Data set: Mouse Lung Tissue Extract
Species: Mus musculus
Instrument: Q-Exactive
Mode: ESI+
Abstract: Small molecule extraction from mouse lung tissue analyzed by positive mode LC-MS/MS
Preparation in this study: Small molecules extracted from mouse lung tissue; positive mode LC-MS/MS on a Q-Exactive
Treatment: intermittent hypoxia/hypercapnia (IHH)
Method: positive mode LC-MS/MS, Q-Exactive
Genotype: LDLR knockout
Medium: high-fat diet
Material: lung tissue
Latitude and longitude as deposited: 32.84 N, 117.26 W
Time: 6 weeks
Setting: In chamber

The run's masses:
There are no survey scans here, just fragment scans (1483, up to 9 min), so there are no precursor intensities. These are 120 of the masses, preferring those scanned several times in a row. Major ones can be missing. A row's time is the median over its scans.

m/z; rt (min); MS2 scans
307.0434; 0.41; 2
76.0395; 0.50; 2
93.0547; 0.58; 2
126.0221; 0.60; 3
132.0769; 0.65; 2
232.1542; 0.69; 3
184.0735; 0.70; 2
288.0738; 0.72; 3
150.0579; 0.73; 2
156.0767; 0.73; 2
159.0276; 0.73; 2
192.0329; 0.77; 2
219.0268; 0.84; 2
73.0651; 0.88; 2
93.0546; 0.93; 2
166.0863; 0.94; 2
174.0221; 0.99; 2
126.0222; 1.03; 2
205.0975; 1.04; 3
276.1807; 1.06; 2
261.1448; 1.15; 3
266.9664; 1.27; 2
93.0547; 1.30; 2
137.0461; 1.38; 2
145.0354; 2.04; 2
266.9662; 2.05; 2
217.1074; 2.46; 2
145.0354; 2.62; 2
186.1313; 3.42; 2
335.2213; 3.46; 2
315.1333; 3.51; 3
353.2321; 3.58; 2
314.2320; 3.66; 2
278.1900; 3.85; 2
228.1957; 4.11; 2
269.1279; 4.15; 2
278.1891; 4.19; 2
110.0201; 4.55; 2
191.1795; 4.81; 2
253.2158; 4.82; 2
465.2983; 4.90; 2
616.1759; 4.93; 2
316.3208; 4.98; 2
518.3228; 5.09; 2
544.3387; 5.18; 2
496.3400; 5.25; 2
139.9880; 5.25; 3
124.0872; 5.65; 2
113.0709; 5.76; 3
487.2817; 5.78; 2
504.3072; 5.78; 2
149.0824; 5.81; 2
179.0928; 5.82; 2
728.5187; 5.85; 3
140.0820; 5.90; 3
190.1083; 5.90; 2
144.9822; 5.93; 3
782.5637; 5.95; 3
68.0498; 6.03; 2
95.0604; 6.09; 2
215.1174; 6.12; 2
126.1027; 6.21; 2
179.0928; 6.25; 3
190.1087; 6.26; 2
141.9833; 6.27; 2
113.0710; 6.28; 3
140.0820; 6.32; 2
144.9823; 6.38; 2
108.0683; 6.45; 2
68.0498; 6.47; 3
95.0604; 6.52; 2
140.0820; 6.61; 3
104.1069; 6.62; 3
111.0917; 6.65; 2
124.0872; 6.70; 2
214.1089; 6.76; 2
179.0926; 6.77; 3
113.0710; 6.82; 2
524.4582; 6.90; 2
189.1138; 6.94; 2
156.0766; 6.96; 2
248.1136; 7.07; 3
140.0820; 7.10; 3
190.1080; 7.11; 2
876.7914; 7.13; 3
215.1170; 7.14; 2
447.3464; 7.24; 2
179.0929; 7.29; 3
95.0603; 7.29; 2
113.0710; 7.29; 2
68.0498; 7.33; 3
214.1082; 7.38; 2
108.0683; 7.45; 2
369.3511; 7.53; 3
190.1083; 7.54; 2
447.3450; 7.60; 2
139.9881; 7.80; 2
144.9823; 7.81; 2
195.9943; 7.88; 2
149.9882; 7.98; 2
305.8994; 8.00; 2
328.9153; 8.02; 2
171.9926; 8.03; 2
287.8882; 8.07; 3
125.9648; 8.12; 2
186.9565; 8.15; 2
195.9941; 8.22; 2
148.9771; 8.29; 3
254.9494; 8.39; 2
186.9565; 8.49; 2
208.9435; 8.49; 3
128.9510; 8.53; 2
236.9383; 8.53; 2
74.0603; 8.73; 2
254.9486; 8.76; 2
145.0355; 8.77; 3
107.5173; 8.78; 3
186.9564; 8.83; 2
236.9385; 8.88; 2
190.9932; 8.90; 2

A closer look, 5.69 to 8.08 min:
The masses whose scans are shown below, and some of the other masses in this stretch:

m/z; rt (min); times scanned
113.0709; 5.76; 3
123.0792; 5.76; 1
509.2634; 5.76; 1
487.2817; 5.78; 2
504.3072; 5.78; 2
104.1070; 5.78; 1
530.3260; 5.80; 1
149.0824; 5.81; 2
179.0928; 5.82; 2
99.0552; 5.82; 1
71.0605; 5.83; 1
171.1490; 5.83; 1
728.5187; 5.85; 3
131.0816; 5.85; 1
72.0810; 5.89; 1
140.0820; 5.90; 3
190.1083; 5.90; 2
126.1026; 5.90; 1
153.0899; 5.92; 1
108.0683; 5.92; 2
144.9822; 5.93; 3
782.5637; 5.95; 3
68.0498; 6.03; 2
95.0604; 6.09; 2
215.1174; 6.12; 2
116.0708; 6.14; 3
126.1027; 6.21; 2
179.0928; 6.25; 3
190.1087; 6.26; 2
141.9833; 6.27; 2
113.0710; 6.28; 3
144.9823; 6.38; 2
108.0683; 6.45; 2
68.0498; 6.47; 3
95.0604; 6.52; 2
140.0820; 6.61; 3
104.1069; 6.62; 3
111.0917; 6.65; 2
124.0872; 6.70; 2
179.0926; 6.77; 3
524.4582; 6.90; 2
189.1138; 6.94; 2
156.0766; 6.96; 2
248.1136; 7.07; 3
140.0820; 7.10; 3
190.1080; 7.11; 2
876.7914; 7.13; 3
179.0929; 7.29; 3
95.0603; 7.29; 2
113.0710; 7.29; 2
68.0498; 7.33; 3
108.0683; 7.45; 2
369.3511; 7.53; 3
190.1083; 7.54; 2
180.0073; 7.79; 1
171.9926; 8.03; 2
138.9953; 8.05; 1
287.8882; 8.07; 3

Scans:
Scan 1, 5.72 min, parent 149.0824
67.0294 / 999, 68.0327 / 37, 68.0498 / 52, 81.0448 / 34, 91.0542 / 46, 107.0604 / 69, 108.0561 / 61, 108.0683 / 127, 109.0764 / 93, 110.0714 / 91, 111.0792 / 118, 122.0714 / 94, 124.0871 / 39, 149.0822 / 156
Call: C7H9N4+; most likely C7H8N4 as [M+H]+. No structure assigned.
Peaks: 149.0822 = C7H9N4+ (precursor); 122.0714 = C6H8N3+ loss of HCN; 110.0714 = C5H8N3+ loss of C2HN; 109.0764 = C6H9N2+ loss of CN2; 108.0683 = C6H8N2+•; 108.0561 = C5H6N3+ loss of C2H3N; 107.0604 = C6H7N2+ loss of CH2N2; 68.0498 = C4H6N+ loss of C3H3N3; 67.0294 = C3H3N2+ loss of C4H6N2
Ranked candidates for C7H8N4 [M+H]+: (2,6-dimethylpyrimidin-4-yl)cyanamide, Cc1cc(NC#N)nc(C)n1: 0.40; (4,6-Dimethylpyrimidin-2-yl)cyanamide, Cc1cc(C)nc(NC#N)n1: 0.14; 5,7-dimethyl-[1,2,4]triazolo[1,5-a]pyrimidine, Cc1cc(C)n2ncnc2n1: 0.10; not listed: 0.36

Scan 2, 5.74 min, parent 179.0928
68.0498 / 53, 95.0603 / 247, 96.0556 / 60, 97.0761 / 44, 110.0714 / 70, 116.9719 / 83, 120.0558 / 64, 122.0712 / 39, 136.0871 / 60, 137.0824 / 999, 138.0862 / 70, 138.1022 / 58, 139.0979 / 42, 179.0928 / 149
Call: C8H11N4O+; most likely C8H10N4O as [M+H]+. No structure assigned.
Peaks: 179.0928 = C8H11N4O+ (precursor); 137.0824 = C6H9N4+ loss of C2H2O; 136.0871 = C7H10N3+ loss of HNCO; 120.0558 = C6H6N3+ loss of C2H5NO; 110.0714 = C5H8N3+ loss of C3H3NO; 97.0761 = C5H9N2+ loss of C3H2N2O; 96.0556 = C4H6N3+ loss of C4H5NO; 95.0603 = C5H7N2+ loss of C3H4N2O; 68.0498 = C4H6N+

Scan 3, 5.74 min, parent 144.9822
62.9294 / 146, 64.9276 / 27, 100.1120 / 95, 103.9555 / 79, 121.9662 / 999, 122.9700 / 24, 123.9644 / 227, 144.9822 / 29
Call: Reads as inorganic or metal-containing ion.

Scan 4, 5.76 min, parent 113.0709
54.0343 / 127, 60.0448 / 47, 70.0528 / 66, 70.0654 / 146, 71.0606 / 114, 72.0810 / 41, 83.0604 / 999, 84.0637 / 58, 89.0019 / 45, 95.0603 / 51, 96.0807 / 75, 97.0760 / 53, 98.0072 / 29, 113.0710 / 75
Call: C5H9N2O+; most likely C5H8N2O as [M+H]+. No structure assigned.
Peaks: 113.0710 = C5H9N2O+ (precursor); 95.0603 = C5H7N2+ loss of H2O; 83.0604 = C4H7N2+ loss of CH2O; 71.0606 = C3H7N2+ loss of C2H2O; 70.0654 = C4H8N+ loss of HNCO; 60.0448 = C2H6NO+ loss of C3H3N; 54.0343 = C3H4N+ loss of C2H5NO

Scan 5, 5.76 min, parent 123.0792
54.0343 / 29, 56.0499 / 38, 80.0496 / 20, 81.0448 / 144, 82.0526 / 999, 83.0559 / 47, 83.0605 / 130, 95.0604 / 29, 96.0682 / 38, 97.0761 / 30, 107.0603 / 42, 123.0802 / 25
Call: Low-mass fragments fit 83.0605 C4H7N2+, 81.0448 C4H5N2+. Formula: undetermined. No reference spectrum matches.

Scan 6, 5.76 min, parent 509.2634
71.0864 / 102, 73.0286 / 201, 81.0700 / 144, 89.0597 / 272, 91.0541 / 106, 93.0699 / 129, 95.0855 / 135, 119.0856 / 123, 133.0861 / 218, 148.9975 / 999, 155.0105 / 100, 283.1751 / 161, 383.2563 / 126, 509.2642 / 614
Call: C25H43NaO7P+; most likely C25H43O7P as [M+Na]+. No structure assigned.
Peaks: 509.2642 = C25H43NaO7P+ (precursor); 148.9975 = C2H7NaO4P+; 119.0856 = C9H11+; 95.0855 = C7H11+; 93.0699 = C7H9+; 91.0541 = C7H7+; 81.0700 = C6H9+; 73.0286 = C3H5O2+; 71.0864 = C5H11+
Ranked candidates for C25H43O7P [M+Na]+: CCCCCC=CCC=CCC=CCC=CCCCC(=O)OCC(O)COP(=O)(O)OCC (in silico): 0.16; not listed: 0.84

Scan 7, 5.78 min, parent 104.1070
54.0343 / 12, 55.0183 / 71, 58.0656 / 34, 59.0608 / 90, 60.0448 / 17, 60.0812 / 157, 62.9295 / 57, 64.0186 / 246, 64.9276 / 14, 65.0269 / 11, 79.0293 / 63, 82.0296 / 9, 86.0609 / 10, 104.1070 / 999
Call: Ion formula C5H14NO+; adduct and structure open.

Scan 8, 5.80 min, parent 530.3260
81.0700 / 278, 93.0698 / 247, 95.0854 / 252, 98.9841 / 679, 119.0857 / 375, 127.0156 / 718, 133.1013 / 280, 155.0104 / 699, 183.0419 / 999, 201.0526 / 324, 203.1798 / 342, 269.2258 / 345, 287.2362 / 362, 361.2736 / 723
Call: Low-mass fragments fit 133.1013 C10H13+, 119.0857 C9H11+, 95.0854 C7H11+, 93.0698 C7H9+, 81.0700 C6H9+. Tentative formulas, best first: C27H49NO7P+, score 0.30. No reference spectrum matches.

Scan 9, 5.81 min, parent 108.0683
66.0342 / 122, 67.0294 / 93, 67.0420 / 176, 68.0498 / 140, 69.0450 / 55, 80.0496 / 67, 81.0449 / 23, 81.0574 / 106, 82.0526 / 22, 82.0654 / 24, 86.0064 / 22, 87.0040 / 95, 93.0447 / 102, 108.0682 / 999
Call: Mass differences fit HCN to 81.0574. Low-mass fragments fit 93.0447 C5H5N2+, 81.0449 C4H5N2+, 80.0496 C5H6N+, 69.0450 C3H5N2+, 68.0498 C4H6N+, 67.0294 C3H3N2+, 66.0342 C4H4N+. Formula: undetermined. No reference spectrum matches.

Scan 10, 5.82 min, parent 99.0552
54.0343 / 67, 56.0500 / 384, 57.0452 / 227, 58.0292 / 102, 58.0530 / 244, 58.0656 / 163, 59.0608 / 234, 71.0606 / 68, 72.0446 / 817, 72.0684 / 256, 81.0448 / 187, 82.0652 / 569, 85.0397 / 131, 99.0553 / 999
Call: C4H7N2O+; most likely C4H6N2O as [M+H]+. No structure assigned.
Peaks: 99.0553 = C4H7N2O+ (precursor); 85.0397 = C3H5N2O+ loss of CH2; 81.0448 = C4H5N2+ loss of H2O; 72.0446 = C3H6NO+ loss of HCN; 71.0606 = C3H7N2+ loss of CO; 58.0292 = C2H4NO+ loss of C2H3N; 57.0452 = C2H5N2+ loss of C2H2O; 56.0500 = C3H6N+ loss of HNCO; 54.0343 = C3H4N+ loss of CH3NO

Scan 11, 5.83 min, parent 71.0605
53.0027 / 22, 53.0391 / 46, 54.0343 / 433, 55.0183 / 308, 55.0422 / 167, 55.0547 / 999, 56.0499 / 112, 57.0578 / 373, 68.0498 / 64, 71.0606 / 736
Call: C3H7N2+; most likely C3H6N2 as [M+H]+. No structure assigned.

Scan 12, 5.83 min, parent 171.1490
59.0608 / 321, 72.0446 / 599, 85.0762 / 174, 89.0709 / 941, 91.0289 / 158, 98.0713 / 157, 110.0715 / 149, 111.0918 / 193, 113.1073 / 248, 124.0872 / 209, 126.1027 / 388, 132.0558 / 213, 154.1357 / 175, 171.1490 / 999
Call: C9H19N2O+; most likely C9H18N2O as [M+H]+. No structure assigned.
Peaks: 171.1490 = C9H19N2O+ (precursor); 113.1073 = C6H13N2+ loss of C3H6O; 111.0918 = C6H11N2+ loss of C3H8O; 89.0709 = C3H9N2O+ loss of C6H10; 85.0762 = C4H9N2+ loss of C5H10O; 72.0446 = C3H6NO+ loss of C6H13N; 59.0608 = C2H7N2+

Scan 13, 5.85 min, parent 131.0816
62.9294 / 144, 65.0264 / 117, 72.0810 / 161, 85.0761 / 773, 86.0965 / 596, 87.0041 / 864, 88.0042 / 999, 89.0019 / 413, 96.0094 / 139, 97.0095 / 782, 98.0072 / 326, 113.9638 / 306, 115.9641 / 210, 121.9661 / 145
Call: Best ion formula, uncertain: C5H11N2O2+. Much of the strong signal is not assigned to this ion.

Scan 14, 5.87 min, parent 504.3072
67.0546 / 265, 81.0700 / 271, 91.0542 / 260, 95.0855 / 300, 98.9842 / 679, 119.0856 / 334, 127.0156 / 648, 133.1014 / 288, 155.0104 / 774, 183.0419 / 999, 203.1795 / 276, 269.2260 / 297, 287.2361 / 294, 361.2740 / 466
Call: Comes out with scan 6, and together they fit one molecule, C25H43O7P, as [M+Na]+ there and [M+NH4]+ here. So this ion is probably C25H47NO7P+.
Peaks: 361.2740 = C23H37O3+; 287.2361 = C20H31O+; 269.2260 = C20H29+; 203.1795 = C15H23+; 183.0419 = C5H12O5P+; 155.0104 = C3H8O5P+; 133.1014 = C10H13+; 127.0156 = C2H8O4P+; 119.0856 = C9H11+; 98.9842 = H4O4P+; 95.0855 = C7H11+; 91.0542 = C7H7+; 81.0700 = C6H9+; 67.0546 = C5H7+
Ranked candidates for C25H43O7P [M+NH4]+: CCCCCC=CCC=CCC=CCC=CCCCC(=O)OCC(O)COP(=O)(O)OCC (in silico): 0.17; CCCCCC=CCC=CCC=CCC=CCCCC(=O)OC(CO)COP(=O)(O)OCC (in silico): 0.04; not listed: 0.79

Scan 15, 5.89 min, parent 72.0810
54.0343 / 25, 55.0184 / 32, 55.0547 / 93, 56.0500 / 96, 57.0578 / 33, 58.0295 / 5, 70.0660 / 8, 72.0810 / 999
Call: C4H10N+; most likely C4H9N as [M+H]+. No structure assigned.
Peaks: 72.0810 = C4H10N+ (precursor); 56.0500 = C3H6N+ loss of CH4; 55.0547 = C4H7+ loss of NH3
Ranked candidates for C4H9N [M+H]+: Pyrrolidine, C1CCNC1: 0.43; 3-Buten-1-amine, C=CCCN: 0.08; cyclopropyl(methanidyl)azanium, [CH2-][NH2+]C1CC1: 0.03; not listed: 0.46

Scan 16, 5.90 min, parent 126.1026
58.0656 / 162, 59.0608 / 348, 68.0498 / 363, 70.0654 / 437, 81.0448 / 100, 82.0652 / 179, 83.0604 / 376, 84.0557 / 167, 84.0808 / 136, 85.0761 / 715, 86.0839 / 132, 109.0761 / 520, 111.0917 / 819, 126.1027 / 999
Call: Ion formula C6H12N3+; adduct and structure open.
Peaks: 126.1027 = C6H12N3+ (precursor); 109.0761 = C6H9N2+ loss of NH3; 85.0761 = C4H9N2+ loss of C2H3N; 84.0808 = C5H10N+ loss of CH2N2; 84.0557 = C3H6N3+ loss of C3H6; 83.0604 = C4H7N2+ loss of C2H5N; 82.0652 = C5H8N+ loss of CH4N2; 81.0448 = C4H5N2+ loss of C2H7N; 70.0654 = C4H8N+ loss of C2H4N2; 68.0498 = C4H6N+ loss of C2H6N2; 59.0608 = C2H7N2+ loss of C4H5N; 58.0656 = C3H8N+ loss of C3H4N2

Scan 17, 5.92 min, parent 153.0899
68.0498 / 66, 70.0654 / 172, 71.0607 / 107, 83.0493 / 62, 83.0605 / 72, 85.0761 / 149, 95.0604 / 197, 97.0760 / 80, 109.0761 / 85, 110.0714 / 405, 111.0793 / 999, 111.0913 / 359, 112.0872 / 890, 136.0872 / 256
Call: Mass differences fit C2H2O to 111.0793. Low-mass fragments fit 111.0913 C6H11N2+, 109.0761 C6H9N2+, 97.0760 C5H9N2+, 95.0604 C5H7N2+, 85.0761 C4H9N2+, 83.0605 C4H7N2+. Formula: undetermined. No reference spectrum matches.

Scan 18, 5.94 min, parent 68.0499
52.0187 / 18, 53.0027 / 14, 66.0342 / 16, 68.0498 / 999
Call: C4H6N+; most likely C4H5N as [M+H]+. No structure assigned.

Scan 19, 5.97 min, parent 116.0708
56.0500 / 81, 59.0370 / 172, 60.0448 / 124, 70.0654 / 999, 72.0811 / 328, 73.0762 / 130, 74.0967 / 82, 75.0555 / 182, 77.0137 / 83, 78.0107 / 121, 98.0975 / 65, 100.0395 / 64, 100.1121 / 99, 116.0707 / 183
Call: [M+H]+ of C5H9NO2, probably Proline, O=C(O)C1CCCN1. Likely class: Carboxylic acids and derivatives.
Peaks: 116.0707 = C5H10NO2+ (precursor); 100.0395 = C4H6NO2+ loss of CH4; 72.0811 = C4H10N+ loss of CO2; 70.0654 = C4H8N+ pyrrolinium (proline/pyrrolidine immonium); 60.0448 = C2H6NO+ loss of C3H4O; 56.0500 = C3H6N+ loss of C2H4O2
Ranked candidates for C5H9NO2 [M+H]+: Proline, O=C(O)C1CCCN1: 0.71; 2-(prop-1-enylamino)acetic acid, CC=CNCC(=O)O: 0.05; not listed: 0.24

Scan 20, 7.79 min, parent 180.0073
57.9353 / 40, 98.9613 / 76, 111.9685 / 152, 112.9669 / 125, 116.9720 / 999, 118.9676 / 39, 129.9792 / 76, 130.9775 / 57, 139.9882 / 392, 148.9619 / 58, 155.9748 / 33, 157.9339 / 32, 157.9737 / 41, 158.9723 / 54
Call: Reads as inorganic or metal-containing ion.

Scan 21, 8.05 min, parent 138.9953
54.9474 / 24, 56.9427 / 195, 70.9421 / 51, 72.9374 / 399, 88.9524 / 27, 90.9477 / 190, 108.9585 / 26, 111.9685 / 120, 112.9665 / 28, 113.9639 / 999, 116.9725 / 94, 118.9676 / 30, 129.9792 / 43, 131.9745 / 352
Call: Reads as inorganic or metal-containing ion.

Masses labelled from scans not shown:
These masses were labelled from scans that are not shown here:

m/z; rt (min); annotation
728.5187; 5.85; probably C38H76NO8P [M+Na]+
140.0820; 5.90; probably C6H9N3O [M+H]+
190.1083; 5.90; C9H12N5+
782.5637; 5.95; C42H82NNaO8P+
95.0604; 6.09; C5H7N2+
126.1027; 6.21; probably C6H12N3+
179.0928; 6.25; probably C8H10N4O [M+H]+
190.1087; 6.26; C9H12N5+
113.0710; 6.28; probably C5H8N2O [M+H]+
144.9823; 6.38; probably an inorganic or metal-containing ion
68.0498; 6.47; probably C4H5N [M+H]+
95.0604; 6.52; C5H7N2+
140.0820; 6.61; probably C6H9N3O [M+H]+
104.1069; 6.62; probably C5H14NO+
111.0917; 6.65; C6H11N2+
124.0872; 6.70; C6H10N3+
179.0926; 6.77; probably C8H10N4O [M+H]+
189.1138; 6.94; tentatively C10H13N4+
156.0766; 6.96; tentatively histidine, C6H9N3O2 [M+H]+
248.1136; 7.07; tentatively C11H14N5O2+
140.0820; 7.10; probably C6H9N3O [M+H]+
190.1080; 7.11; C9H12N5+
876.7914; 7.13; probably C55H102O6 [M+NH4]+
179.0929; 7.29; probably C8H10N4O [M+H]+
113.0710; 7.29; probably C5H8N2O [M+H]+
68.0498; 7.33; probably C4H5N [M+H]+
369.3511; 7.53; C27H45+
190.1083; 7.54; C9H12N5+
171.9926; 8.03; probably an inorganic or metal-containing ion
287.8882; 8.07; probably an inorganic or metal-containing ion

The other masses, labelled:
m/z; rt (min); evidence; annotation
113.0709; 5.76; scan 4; probably C5H8N2O [M+H]+
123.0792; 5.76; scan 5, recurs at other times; unassigned (perhaps background, or a peak's tail)
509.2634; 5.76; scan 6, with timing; probably [M+Na]+ of the molecule that gives 504.3072 (C25H43O7P)
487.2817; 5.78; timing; probably [M+H]+ of the molecule that gives 504.3072 (C25H43O7P)
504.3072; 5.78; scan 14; probably C25H43O7P [M+NH4]+
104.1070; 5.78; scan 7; probably C5H14NO+
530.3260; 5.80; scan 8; unassigned
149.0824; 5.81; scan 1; probably C7H8N4 [M+H]+
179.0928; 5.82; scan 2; probably C8H10N4O [M+H]+
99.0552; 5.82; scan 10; probably C4H6N2O [M+H]+
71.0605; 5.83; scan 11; probably C3H6N2 [M+H]+
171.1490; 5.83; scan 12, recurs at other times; probably C9H18N2O [M+H]+ (perhaps background, or a peak's tail)
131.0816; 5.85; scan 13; tentatively C5H11N2O2+ (the spectrum may be mixed)
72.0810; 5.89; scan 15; probably C4H9N [M+H]+
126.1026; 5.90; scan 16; C6H12N3+
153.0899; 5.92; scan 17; unassigned
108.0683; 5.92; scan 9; unassigned
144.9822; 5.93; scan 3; probably an inorganic or metal-containing ion
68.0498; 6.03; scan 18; probably C4H5N [M+H]+
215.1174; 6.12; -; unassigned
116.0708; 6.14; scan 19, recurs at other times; likely Proline, C5H9NO2 [M+H]+ (perhaps background, or a peak's tail)
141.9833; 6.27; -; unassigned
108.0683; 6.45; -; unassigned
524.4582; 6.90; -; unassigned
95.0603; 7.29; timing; probably [M+H-H2O]+ of the molecule that gives 113.0710 (C5H8N2O)
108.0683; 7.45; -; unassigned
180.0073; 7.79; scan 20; probably an inorganic or metal-containing ion
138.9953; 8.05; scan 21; probably an inorganic or metal-containing ion

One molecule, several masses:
- At 5.78 min, 3 masses probably come from one molecule, C25H43O7P: 504.3072 [M+NH4]+, 487.2817 [M+H]+ and 509.2634 [M+Na]+.
- At 7.29 min, 2 masses probably come from one molecule, C5H8N2O: 113.0710 [M+H]+ and 95.0603 [M+H-H2O]+.